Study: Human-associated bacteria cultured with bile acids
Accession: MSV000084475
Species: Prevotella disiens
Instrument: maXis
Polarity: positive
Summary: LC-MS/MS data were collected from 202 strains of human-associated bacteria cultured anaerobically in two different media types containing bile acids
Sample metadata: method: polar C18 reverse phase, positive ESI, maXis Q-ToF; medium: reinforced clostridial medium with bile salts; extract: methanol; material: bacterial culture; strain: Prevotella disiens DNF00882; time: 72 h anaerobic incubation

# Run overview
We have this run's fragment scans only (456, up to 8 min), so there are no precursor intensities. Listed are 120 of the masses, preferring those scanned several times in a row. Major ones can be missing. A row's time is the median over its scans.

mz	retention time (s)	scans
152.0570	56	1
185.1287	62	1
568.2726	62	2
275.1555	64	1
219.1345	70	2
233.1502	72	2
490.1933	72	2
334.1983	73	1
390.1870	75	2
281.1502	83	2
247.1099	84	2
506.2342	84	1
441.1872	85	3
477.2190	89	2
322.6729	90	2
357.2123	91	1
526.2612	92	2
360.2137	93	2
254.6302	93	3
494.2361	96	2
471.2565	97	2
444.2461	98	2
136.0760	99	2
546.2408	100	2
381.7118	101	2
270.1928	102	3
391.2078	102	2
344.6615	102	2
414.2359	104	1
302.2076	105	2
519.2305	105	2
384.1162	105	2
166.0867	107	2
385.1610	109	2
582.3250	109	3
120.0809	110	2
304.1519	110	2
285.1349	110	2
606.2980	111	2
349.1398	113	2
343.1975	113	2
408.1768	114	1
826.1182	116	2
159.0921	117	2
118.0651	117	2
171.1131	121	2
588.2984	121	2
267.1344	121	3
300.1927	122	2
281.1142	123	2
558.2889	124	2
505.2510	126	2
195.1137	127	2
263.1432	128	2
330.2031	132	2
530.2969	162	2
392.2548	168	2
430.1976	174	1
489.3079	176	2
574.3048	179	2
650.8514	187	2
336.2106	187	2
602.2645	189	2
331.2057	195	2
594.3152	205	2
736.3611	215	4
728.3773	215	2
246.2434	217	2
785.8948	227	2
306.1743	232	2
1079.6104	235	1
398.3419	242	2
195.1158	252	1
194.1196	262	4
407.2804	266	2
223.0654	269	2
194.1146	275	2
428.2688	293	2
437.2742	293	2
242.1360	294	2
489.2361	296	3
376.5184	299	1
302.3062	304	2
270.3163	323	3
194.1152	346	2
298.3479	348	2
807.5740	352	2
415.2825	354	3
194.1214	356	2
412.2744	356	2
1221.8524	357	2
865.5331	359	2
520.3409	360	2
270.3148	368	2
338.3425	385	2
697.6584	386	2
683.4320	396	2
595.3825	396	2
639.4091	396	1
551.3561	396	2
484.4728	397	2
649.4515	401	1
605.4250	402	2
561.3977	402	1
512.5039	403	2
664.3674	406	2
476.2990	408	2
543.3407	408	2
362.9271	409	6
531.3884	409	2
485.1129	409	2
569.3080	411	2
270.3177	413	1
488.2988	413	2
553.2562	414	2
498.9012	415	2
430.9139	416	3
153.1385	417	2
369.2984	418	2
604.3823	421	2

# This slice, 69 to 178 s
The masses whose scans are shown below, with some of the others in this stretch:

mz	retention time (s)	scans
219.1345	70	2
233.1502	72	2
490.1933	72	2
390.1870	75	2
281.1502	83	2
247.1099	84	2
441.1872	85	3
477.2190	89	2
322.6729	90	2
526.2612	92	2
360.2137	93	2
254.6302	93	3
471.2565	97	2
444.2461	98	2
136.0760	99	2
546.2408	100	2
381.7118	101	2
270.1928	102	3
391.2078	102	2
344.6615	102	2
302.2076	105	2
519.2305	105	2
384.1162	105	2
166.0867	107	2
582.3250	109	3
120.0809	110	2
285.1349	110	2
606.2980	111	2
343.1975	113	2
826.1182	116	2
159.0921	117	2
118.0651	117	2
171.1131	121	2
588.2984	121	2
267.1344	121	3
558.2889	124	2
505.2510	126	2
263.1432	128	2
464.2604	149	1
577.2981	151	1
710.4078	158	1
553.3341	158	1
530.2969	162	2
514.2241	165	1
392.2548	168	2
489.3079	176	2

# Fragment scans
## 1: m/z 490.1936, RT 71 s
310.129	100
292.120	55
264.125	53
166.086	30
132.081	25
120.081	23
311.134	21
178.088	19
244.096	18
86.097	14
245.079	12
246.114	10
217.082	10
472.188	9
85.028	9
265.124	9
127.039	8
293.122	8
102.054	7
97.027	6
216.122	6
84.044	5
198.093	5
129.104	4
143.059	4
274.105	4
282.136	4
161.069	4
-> C21H32NO12+; most likely C21H31NO12 as [M+H]+. No structure assigned. Likely class: Carboxylic acids and derivatives.
Structure candidates for C21H31NO12 [M+H]+, most likely first:
- O=C(O)C(Cc1ccccc1)NCC1(O)OCC(O)C(OC2OC(CO)C(O)C(O)C2O)C1O, p=24%
- O=C(O)C(Cc1ccccc1)NCC1(O)OC(CO)C(OC2OC(CO)C(O)C(O)C2O)C1O (in silico), p=6%
- other, p=70%
Annotated peaks:
- 84.044 = C4H6NO+
- 85.028 = C4H5O2+
- 86.097 = C5H12N+
- 102.054 = C4H8NO2+
- 120.081 = C8H10N+
- 127.039 = C6H7O3+
- 132.081 = C9H10N+
- 166.086 = C9H12NO2+
- 216.122 = C10H18NO4+
- 244.096 = C14H14NO3+
- 264.125 = C14H18NO4+
- 265.124 = C18H17O2+
- 292.120 = C15H18NO5+
- 310.129 = C15H20NO6+

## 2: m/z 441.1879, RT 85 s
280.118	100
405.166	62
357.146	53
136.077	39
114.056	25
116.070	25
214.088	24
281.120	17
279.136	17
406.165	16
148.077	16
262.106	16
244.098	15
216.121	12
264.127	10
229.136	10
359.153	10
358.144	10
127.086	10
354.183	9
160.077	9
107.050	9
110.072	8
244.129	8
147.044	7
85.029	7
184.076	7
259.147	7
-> C20H29N2O9+; most likely C20H28N2O9 as [M+H]+. No structure assigned. Likely class: Carboxylic acids and derivatives.
Structure candidates for C20H28N2O9 [M+H]+, most likely first:
- O=C(CNC(Cc1ccc(O)cc1)C(=O)N1CCCC1C(=O)O)C(O)C(O)C(O)CO (in silico), p=7%
- O=C(O)C1CCCN1C(=O)C(Cc1ccc(O)cc1)NCC1(O)OC(CO)C(O)C1O (in silico), p=6%
- other, p=87%
Annotated peaks:
- 85.029 = C4H5O2+
- 107.050 = C7H7O+
- 114.056 = C5H8NO2+
- 116.070 = C5H10NO2+
- 136.077 = C8H10NO+
- 147.044 = C9H7O2+
- 160.077 = C10H10NO+
- 184.076 = C12H10NO+
- 244.098 = C14H14NO3+
- 264.127 = C17H16N2O+•
- 280.118 = C14H18NO5+
- 357.146 = C19H21N2O5+
- 405.166 = C20H25N2O7+ loss of 2 H2O

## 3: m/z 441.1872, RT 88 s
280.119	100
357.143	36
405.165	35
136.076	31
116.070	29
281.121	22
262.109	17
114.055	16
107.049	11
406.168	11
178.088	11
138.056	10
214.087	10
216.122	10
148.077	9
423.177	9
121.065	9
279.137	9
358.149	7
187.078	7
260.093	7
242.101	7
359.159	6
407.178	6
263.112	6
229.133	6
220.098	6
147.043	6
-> C20H29N2O9+; most likely C20H28N2O9 as [M+H]+. No structure assigned. Likely class: Carboxylic acids and derivatives.
Structure candidates for C20H28N2O9 [M+H]+, most likely first:
- O=C(CNC(Cc1ccc(O)cc1)C(=O)N1CCCC1C(=O)O)C(O)C(O)C(O)CO (in silico), p=7%
- O=C(O)C1CCCN1C(=O)C(Cc1ccc(O)cc1)NCC1(O)OC(CO)C(O)C1O (in silico), p=6%
- other, p=87%
Annotated peaks:
- 107.049 = C7H7O+
- 114.055 = C5H8NO2+
- 116.070 = C5H10NO2+
- 121.065 = C8H9O+
- 136.076 = C8H10NO+
- 138.056 = C7H8NO2+
- 178.088 = C10H12NO2+
- 214.087 = C13H12NO2+
- 216.122 = C10H18NO4+
- 220.098 = C12H14NO3+
- 229.133 = C14H17N2O+
- 242.101 = C11H16NO5+
- 260.093 = C14H14NO4+
- 262.109 = C14H16NO4+
- 279.137 = C19H19O2+
- 280.119 = C14H18NO5+
- 357.143 = C19H21N2O5+
- 359.159 = C19H23N2O5+
- 405.165 = C20H25N2O7+ loss of 2 H2O
- 423.177 = C20H27N2O8+ loss of H2O

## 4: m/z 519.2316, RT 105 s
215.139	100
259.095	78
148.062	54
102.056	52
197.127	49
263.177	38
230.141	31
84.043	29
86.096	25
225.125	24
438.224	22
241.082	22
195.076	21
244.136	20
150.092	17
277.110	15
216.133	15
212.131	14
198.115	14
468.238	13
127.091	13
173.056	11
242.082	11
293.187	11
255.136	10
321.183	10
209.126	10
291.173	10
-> C21H35N4O11+; most likely C21H34N4O11 as [M+H]+. No structure assigned. Likely class: Polypeptides.
Structure candidates for C21H34N4O11 [M+H]+, most likely first:
- CC(C)CC(NC(=O)C(N)CCC(=O)O)C(=O)NC(CCC(=O)O)C(=O)NC(CCC(=O)O)C(=O)O (in silico), p=9%
- CCC(C)C(NC(=O)C(N)CCC(=O)O)C(=O)NC(CCC(=O)O)C(=O)NC(CCC(=O)O)C(=O)O (in silico), p=4%
- other, p=87%
Annotated peaks:
- 86.096 = C5H12N+
- 102.056 = C4H8NO2+
- 148.062 = C5H10NO4+
- 150.092 = C9H12NO+
- 173.056 = C6H9N2O4+
- 195.076 = C9H11N2O3+
- 198.115 = C13H14N2+•
- 209.126 = C6H17N4O4+
- 212.131 = C14H16N2+•
- 215.139 = C10H19N2O3+
- 216.133 = C9H18N3O3+
- 225.125 = C11H17N2O3+
- 230.141 = C14H18N2O+•
- 241.082 = C10H13N2O5+
- 242.082 = C14H12NO3+
- 259.095 = C13H13N3O3+•
- 263.177 = C15H23N2O2+
- 277.110 = C16H13N4O+
- 293.187 = C16H25N2O3+
- 321.183 = C17H25N2O4+

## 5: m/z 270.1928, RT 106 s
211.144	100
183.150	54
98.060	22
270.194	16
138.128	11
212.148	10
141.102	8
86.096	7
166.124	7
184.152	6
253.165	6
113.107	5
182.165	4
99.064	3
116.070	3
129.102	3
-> C12H24N5O2+; most likely C12H23N5O2 as [M+H]+. No structure assigned. Likely class: Carboxylic acids and derivatives.
Structure candidates for C12H23N5O2 [M+H]+, most likely first:
- cyclo(L-Leu-Arg), CC(C)CC1NC(=O)C(CCCNC(=N)N)NC1=O, p=44%
- CCC(C)C1NC(=O)C(CCCNC(=N)N)NC1=O (in silico), p=7%
- other, p=49%
Annotated peaks:
- 86.096 = C5H12N+
- 98.060 = C5H8NO+
- 113.107 = C6H13N2+
- 138.128 = C9H16N+
- 141.102 = C7H13N2O+
- 166.124 = C10H16NO+
- 183.150 = C10H19N2O+ loss of C2H5N3O
- 211.144 = C11H19N2O2+ loss of CH5N3
- 270.194 = precursor

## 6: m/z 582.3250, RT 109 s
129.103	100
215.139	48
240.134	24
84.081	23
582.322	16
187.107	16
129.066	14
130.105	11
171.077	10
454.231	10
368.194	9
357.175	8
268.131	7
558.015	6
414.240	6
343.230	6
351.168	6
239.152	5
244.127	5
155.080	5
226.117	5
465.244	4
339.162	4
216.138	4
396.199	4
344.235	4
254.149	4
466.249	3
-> C26H44N7O8+; most likely C26H43N7O8 as [M+H]+. No structure assigned. Likely class: Polypeptides.
Annotated peaks:
- 84.081 = C5H10N+
- 129.066 = C5H9N2O2+
- 129.103 = C6H13N2O+
- 171.077 = C7H11N2O3+
- 215.139 = C10H19N2O3+
- 240.134 = C11H18N3O3+
- 244.127 = C5H18N5O6+
- 339.162 = C10H23N6O7+
- 343.230 = C11H31N6O6+
- 351.168 = C16H23N4O5+
- 368.194 = C16H26N5O5+
- 414.240 = C23H32N3O4+
- 454.231 = C20H32N5O7+
- 465.244 = C21H33N6O6+
- 582.322 = precursor

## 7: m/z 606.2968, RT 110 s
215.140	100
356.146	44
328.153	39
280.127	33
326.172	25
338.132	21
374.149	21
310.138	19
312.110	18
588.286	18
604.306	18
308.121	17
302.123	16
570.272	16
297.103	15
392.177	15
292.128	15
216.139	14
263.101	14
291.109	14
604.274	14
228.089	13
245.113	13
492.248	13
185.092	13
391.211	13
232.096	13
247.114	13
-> Mass differences fit H2O to 588.286.

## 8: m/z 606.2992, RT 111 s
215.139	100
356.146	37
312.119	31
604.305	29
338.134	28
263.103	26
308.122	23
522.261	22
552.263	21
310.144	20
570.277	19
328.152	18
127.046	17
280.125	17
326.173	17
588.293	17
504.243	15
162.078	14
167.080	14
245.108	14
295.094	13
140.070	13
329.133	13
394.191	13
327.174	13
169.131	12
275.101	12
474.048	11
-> Formula only (level 4): C32H37F2N7O3, [M+H]+.
Annotated peaks:
- 162.078 = C7H8N5+
- 167.080 = C6H9N5O+•
- 215.139 = C10H19N2O3+
- 263.103 = C14H11N6+
- 275.101 = C15H13F2N2O+
- 308.122 = C15H16F2N3O2+
- 504.243 = C28H31FN5O3+
- 552.263 = C32H33FN6O2+•
- 570.277 = C32H34F2N7O+ loss of 2 H2O
- 588.293 = C32H36F2N7O2+ loss of H2O

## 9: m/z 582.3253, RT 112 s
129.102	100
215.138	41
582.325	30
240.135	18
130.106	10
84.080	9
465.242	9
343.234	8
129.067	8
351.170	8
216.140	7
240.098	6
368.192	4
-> C26H44N7O8+; most likely C26H43N7O8 as [M+H]+. No structure assigned. Likely class: Polypeptides.
Annotated peaks:
- 129.067 = C5H9N2O2+
- 129.102 = C6H13N2O+
- 240.135 = C11H18N3O3+
- 343.234 = C16H31N4O4+
- 368.192 = C16H26N5O5+
- 582.325 = precursor

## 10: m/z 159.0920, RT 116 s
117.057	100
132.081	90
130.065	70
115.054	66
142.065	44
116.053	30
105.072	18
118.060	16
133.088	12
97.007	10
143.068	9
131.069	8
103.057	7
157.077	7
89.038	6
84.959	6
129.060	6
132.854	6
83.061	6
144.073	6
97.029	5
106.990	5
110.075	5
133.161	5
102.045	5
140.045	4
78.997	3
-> C10H11N2+; most likely C10H10N2 as [M+H]+. No structure assigned. Likely class: Indoles and derivatives.
Structure candidates for C10H10N2 [M+H]+, most likely first:
- 1,2,3,4-tetrahydropyrrolo[2,3-b]indole, c1ccc2c3c([nH]c2c1)NCC3, p=39%
- 3-(aziridin-2-yl)-1H-indole, c1ccc2c(C3CN3)c[nH]c2c1, p=10%
- 2-(1H-indol-3-yl)ethanimine, N=CCc1c[nH]c2ccccc12, p=6%
- other, p=45%
Annotated peaks:
- 83.061 = C4H7N2+ loss of C6H4
- 89.038 = C7H5+ loss of C3H6N2
- 115.054 = C9H7+ loss of CH4N2
- 117.057 = C8H7N+•
- 130.065 = C9H8N+ loss of CH3N
- 132.081 = C9H10N+ loss of HCN
- 142.065 = C10H8N+ loss of NH3

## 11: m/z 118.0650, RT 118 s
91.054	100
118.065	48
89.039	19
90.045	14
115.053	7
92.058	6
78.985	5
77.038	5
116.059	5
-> The ion is C8H8N+.
Annotated peaks:
- 77.038 = C6H5+ loss of C2H3N
- 89.039 = C7H5+ loss of CH3N
- 91.054 = C7H7+ loss of HCN

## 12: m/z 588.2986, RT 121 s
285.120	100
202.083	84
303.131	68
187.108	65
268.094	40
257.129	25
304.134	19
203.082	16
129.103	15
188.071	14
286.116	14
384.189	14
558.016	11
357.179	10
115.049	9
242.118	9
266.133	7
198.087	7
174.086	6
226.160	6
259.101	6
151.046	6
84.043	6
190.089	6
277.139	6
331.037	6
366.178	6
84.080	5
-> C24H42N7O10+; most likely C24H41N7O10 as [M+H]+. No structure assigned. Likely class: Carboxylic acids and derivatives.
Annotated peaks:
- 84.080 = C5H10N+
- 129.103 = C6H13N2O+
- 187.108 = C8H15N2O3+
- 188.071 = C11H10NO2+
- 198.087 = C8H12N3O3+
- 203.082 = C11H11N2O2+
- 226.160 = C16H20N+
- 242.118 = C15H16NO2+
- 257.129 = C15H17N2O2+
- 277.139 = C11H21N2O6+
- 286.116 = C10H16N5O5+
- 303.131 = C11H19N4O6+

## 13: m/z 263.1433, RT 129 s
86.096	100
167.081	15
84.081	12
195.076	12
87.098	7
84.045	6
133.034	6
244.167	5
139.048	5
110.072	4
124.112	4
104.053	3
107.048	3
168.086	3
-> C11H23N2O3S+; most likely C11H22N2O3S as [M+H]+. No structure assigned. Likely class: Carboxylic acids and derivatives.
Annotated peaks:
- 84.045 = C4H6NO+
- 84.081 = C5H10N+
- 86.096 = C5H12N+
- 167.081 = C8H11N2O2+

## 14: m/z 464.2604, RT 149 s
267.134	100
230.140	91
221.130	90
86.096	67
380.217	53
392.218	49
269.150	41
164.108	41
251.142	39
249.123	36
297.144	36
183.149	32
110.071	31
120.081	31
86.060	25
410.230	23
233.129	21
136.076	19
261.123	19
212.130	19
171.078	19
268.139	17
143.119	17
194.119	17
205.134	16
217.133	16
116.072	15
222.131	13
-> Mass differences fit 3 H2O to 410.230. Fragments with one fitting formula: 164.108 C10H14NO+, 136.076 C8H10NO+, 120.081 C8H10N+, 116.072 C5H10NO2+, 86.096 C5H12N+, 86.060 C4H8NO+. Possible markers: 136.076 (tyrosine immonium), 120.081 (phenylalanine immonium), 86.096 (leucine or isoleucine immonium).

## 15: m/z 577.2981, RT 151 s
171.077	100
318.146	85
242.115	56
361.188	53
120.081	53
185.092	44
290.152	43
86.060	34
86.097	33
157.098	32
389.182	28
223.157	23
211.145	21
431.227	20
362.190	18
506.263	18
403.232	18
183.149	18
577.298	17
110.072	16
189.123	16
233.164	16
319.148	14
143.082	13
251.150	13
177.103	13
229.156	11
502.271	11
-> C27H41N6O8+; most likely C27H40N6O8 as [M+H]+. No structure assigned. Likely class: Polypeptides.
Annotated peaks:
- 86.060 = C4H8NO+
- 86.097 = C5H12N+
- 110.072 = C5H8N3+
- 120.081 = C8H10N+
- 143.082 = C6H11N2O2+
- 157.098 = C7H13N2O2+
- 171.077 = C7H11N2O3+
- 177.103 = C10H13N2O+
- 183.149 = C10H19N2O+
- 185.092 = C8H13N2O3+
- 189.123 = C8H17N2O3+
- 211.145 = C11H19N2O2+
- 223.157 = C13H21NO2+•
- 229.156 = C11H21N2O3+
- 233.164 = C14H21N2O+
- 318.146 = C16H20N3O4+
- 389.182 = C19H25N4O5+
- 506.263 = C24H36N5O7+ loss of C3H5NO
- 577.298 = precursor

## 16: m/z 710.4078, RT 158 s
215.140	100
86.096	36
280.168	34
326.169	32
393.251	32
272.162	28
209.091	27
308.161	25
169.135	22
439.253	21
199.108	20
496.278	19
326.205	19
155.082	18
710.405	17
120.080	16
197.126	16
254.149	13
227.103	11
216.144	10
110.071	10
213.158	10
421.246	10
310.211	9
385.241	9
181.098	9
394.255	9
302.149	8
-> C33H56N7O10+; most likely C33H55N7O10 as [M+H]+. No structure assigned. Likely class: Polypeptides.
Structure candidates for C33H55N7O10 [M+H]+, most likely first:
- CC(C)CC(NC(=O)C(NC(=O)C1CCCN1C(=O)C(N)CCC(=O)O)C(C)C)C(=O)NCC(=O)N1CCCC1C(=O)NC(C(=O)O)C(C)C, p=62%
- other, p=38%
Annotated peaks:
- 86.096 = C5H12N+
- 110.071 = C5H8N3+
- 120.080 = C8H10N+
- 155.082 = C7H11N2O2+
- 181.098 = C9H13N2O2+
- 197.126 = C8H15N5O+•
- 199.108 = C9H15N2O3+
- 215.140 = C10H19N2O3+
- 227.103 = C10H15N2O4+
- 302.149 = C16H20N3O3+
- 326.205 = C11H28N5O6+
- 496.278 = C23H38N5O7+
- 710.405 = precursor

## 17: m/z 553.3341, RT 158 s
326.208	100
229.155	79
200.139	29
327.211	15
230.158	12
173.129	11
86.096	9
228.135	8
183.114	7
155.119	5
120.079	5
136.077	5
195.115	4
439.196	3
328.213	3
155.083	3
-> C26H45N6O7+; most likely C26H44N6O7 as [M+H]+. No structure assigned. Likely class: Polypeptides.
Annotated peaks:
- 86.096 = C5H12N+
- 136.077 = C8H10NO+
- 173.129 = C8H17N2O2+
- 183.114 = C9H15N2O2+
- 200.139 = C9H18N3O2+
- 228.135 = C10H18N3O3+
- 229.155 = C11H21N2O3+
- 326.208 = C16H28N3O4+

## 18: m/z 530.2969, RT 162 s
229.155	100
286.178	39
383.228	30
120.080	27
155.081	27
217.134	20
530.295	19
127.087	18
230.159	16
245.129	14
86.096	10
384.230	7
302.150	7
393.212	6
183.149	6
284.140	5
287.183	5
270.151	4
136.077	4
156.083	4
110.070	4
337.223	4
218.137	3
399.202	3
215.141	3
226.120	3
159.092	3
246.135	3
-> C27H40N5O6+; most likely C27H39N5O6 as [M+H]+. No structure assigned.
Annotated peaks:
- 86.096 = C5H12N+
- 120.080 = C8H10N+
- 127.087 = C6H11N2O+
- 136.077 = C8H10NO+
- 155.081 = C7H11N2O2+
- 183.149 = C10H19N2O+
- 217.134 = C13H17N2O+
- 229.155 = C11H21N2O3+
- 245.129 = C14H17N2O2+
- 270.151 = C17H20NO2+
- 284.140 = C16H18N3O2+
- 286.178 = C13H24N3O4+
- 302.150 = C16H20N3O3+
- 383.228 = C18H31N4O5+
- 393.212 = C19H29N4O5+
- 530.295 = precursor

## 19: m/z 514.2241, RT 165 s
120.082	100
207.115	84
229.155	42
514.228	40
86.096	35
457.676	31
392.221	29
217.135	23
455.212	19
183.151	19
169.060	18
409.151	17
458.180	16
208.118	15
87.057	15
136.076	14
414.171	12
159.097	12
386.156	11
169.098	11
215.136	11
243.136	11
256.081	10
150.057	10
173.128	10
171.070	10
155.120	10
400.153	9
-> Fragments with one fitting formula: 169.060 C7H9N2O3+, 136.076 C8H10NO+, 120.082 C8H10N+, 86.096 C5H12N+. Possible markers: 120.082 (phenylalanine immonium), 86.096 (leucine or isoleucine immonium).

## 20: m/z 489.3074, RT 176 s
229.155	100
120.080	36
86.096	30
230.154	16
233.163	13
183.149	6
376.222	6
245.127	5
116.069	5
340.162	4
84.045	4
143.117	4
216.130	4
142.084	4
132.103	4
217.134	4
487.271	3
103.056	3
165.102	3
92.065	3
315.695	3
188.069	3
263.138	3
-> C26H41N4O5+; most likely C26H40N4O5 as [M+H]+. No structure assigned.
Annotated peaks:
- 84.045 = C4H6NO+
- 86.096 = C5H12N+
- 120.080 = C8H10N+
- 183.149 = C10H19N2O+
- 229.155 = C11H21N2O3+
- 230.154 = C15H20NO+
- 376.222 = C20H30N3O4+

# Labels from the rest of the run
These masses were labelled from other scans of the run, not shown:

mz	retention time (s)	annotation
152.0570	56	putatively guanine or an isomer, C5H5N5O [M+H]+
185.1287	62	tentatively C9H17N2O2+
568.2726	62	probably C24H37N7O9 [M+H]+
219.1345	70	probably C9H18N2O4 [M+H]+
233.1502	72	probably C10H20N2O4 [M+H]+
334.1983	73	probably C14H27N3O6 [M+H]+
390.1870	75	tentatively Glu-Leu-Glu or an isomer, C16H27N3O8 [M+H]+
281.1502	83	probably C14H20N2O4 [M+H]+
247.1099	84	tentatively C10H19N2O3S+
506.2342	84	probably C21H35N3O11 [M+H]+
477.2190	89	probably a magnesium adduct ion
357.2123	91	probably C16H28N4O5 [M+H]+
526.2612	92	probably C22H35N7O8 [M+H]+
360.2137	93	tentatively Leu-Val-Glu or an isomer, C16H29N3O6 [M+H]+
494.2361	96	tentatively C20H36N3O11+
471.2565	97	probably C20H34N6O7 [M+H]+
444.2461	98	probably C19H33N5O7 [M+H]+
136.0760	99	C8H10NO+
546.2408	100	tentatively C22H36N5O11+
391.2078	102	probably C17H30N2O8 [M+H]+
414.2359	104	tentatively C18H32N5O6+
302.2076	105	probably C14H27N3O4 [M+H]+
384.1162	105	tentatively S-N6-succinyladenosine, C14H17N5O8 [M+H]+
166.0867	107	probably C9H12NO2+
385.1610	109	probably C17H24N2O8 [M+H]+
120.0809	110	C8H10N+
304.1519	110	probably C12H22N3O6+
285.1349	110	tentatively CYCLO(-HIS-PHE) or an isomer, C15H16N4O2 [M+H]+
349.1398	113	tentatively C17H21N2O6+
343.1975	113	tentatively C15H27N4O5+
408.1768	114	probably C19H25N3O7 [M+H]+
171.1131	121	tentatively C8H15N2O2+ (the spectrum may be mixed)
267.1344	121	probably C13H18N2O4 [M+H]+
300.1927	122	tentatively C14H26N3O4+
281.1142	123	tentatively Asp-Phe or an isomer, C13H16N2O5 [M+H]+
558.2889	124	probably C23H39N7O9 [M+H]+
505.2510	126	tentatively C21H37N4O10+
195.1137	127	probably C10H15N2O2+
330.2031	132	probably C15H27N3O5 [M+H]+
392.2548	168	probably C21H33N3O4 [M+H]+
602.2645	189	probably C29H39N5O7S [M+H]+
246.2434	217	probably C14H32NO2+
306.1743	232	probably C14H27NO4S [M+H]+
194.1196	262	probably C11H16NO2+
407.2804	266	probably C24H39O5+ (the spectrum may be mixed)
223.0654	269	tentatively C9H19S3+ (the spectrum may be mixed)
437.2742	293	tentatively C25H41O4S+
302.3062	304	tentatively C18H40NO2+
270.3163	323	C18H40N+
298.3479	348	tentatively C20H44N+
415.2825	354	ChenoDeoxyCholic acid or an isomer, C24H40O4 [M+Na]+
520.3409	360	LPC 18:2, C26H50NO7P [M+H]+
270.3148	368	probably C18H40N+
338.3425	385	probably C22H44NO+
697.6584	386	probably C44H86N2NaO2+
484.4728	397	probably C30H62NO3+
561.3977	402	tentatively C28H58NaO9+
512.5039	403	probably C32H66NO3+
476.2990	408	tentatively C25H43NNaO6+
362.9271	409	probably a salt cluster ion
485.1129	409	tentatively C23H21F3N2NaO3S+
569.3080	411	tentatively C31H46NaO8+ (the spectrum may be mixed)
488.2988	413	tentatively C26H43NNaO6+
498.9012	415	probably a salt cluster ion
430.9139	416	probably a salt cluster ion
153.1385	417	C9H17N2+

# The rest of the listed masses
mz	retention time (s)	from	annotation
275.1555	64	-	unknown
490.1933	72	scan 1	probably C21H31NO12 [M+H]+
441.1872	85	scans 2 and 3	probably C20H28N2O9 [M+H]+
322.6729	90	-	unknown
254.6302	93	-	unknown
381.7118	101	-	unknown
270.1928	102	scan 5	probably C12H23N5O2 [M+H]+
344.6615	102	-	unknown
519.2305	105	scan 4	probably C21H34N4O11 [M+H]+
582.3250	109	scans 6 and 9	probably C26H43N7O8 [M+H]+
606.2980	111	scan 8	probably C32H37F2N7O3 [M+H]+
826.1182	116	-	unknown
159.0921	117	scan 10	probably C10H10N2 [M+H]+
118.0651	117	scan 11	C8H8N+
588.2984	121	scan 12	probably C24H41N7O10 [M+H]+
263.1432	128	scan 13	probably C11H22N2O3S [M+H]+
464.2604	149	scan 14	unknown
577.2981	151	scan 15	probably C27H40N6O8 [M+H]+
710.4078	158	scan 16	probably C33H55N7O10 [M+H]+
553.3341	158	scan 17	probably C26H44N6O7 [M+H]+
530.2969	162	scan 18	probably C27H39N5O6 [M+H]+
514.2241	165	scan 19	unknown
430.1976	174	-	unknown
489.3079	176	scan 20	probably C26H40N4O5 [M+H]+
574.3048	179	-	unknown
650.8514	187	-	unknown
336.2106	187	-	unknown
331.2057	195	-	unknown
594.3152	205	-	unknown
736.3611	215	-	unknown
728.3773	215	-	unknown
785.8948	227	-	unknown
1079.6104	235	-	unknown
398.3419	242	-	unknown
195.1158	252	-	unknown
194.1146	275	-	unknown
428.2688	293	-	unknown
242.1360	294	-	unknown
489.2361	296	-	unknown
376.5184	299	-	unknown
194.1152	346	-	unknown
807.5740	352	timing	probably [2M+Na]+ of the molecule that gives 415.2825 (ChenoDeoxyCholic acid or an isomer)
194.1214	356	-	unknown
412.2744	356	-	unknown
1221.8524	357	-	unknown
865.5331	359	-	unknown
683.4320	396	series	likely an ethoxylated polymer, one of a series 44.026 Da apart in neutral mass
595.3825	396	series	likely an ethoxylated polymer, one of a series 44.026 Da apart in neutral mass
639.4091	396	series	likely an ethoxylated polymer, one of a series 44.026 Da apart in neutral mass
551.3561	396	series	likely an ethoxylated polymer, one of a series 44.026 Da apart in neutral mass
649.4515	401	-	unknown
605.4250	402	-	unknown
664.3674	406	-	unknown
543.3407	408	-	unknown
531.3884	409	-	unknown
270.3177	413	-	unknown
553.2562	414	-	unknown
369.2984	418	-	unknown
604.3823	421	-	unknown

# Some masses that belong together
- At 354 s, 2 masses probably come from one molecule, ChenoDeoxyCholic acid or an isomer (C24H40O4): 415.2825 [M+Na]+ and 807.5740 [2M+Na]+.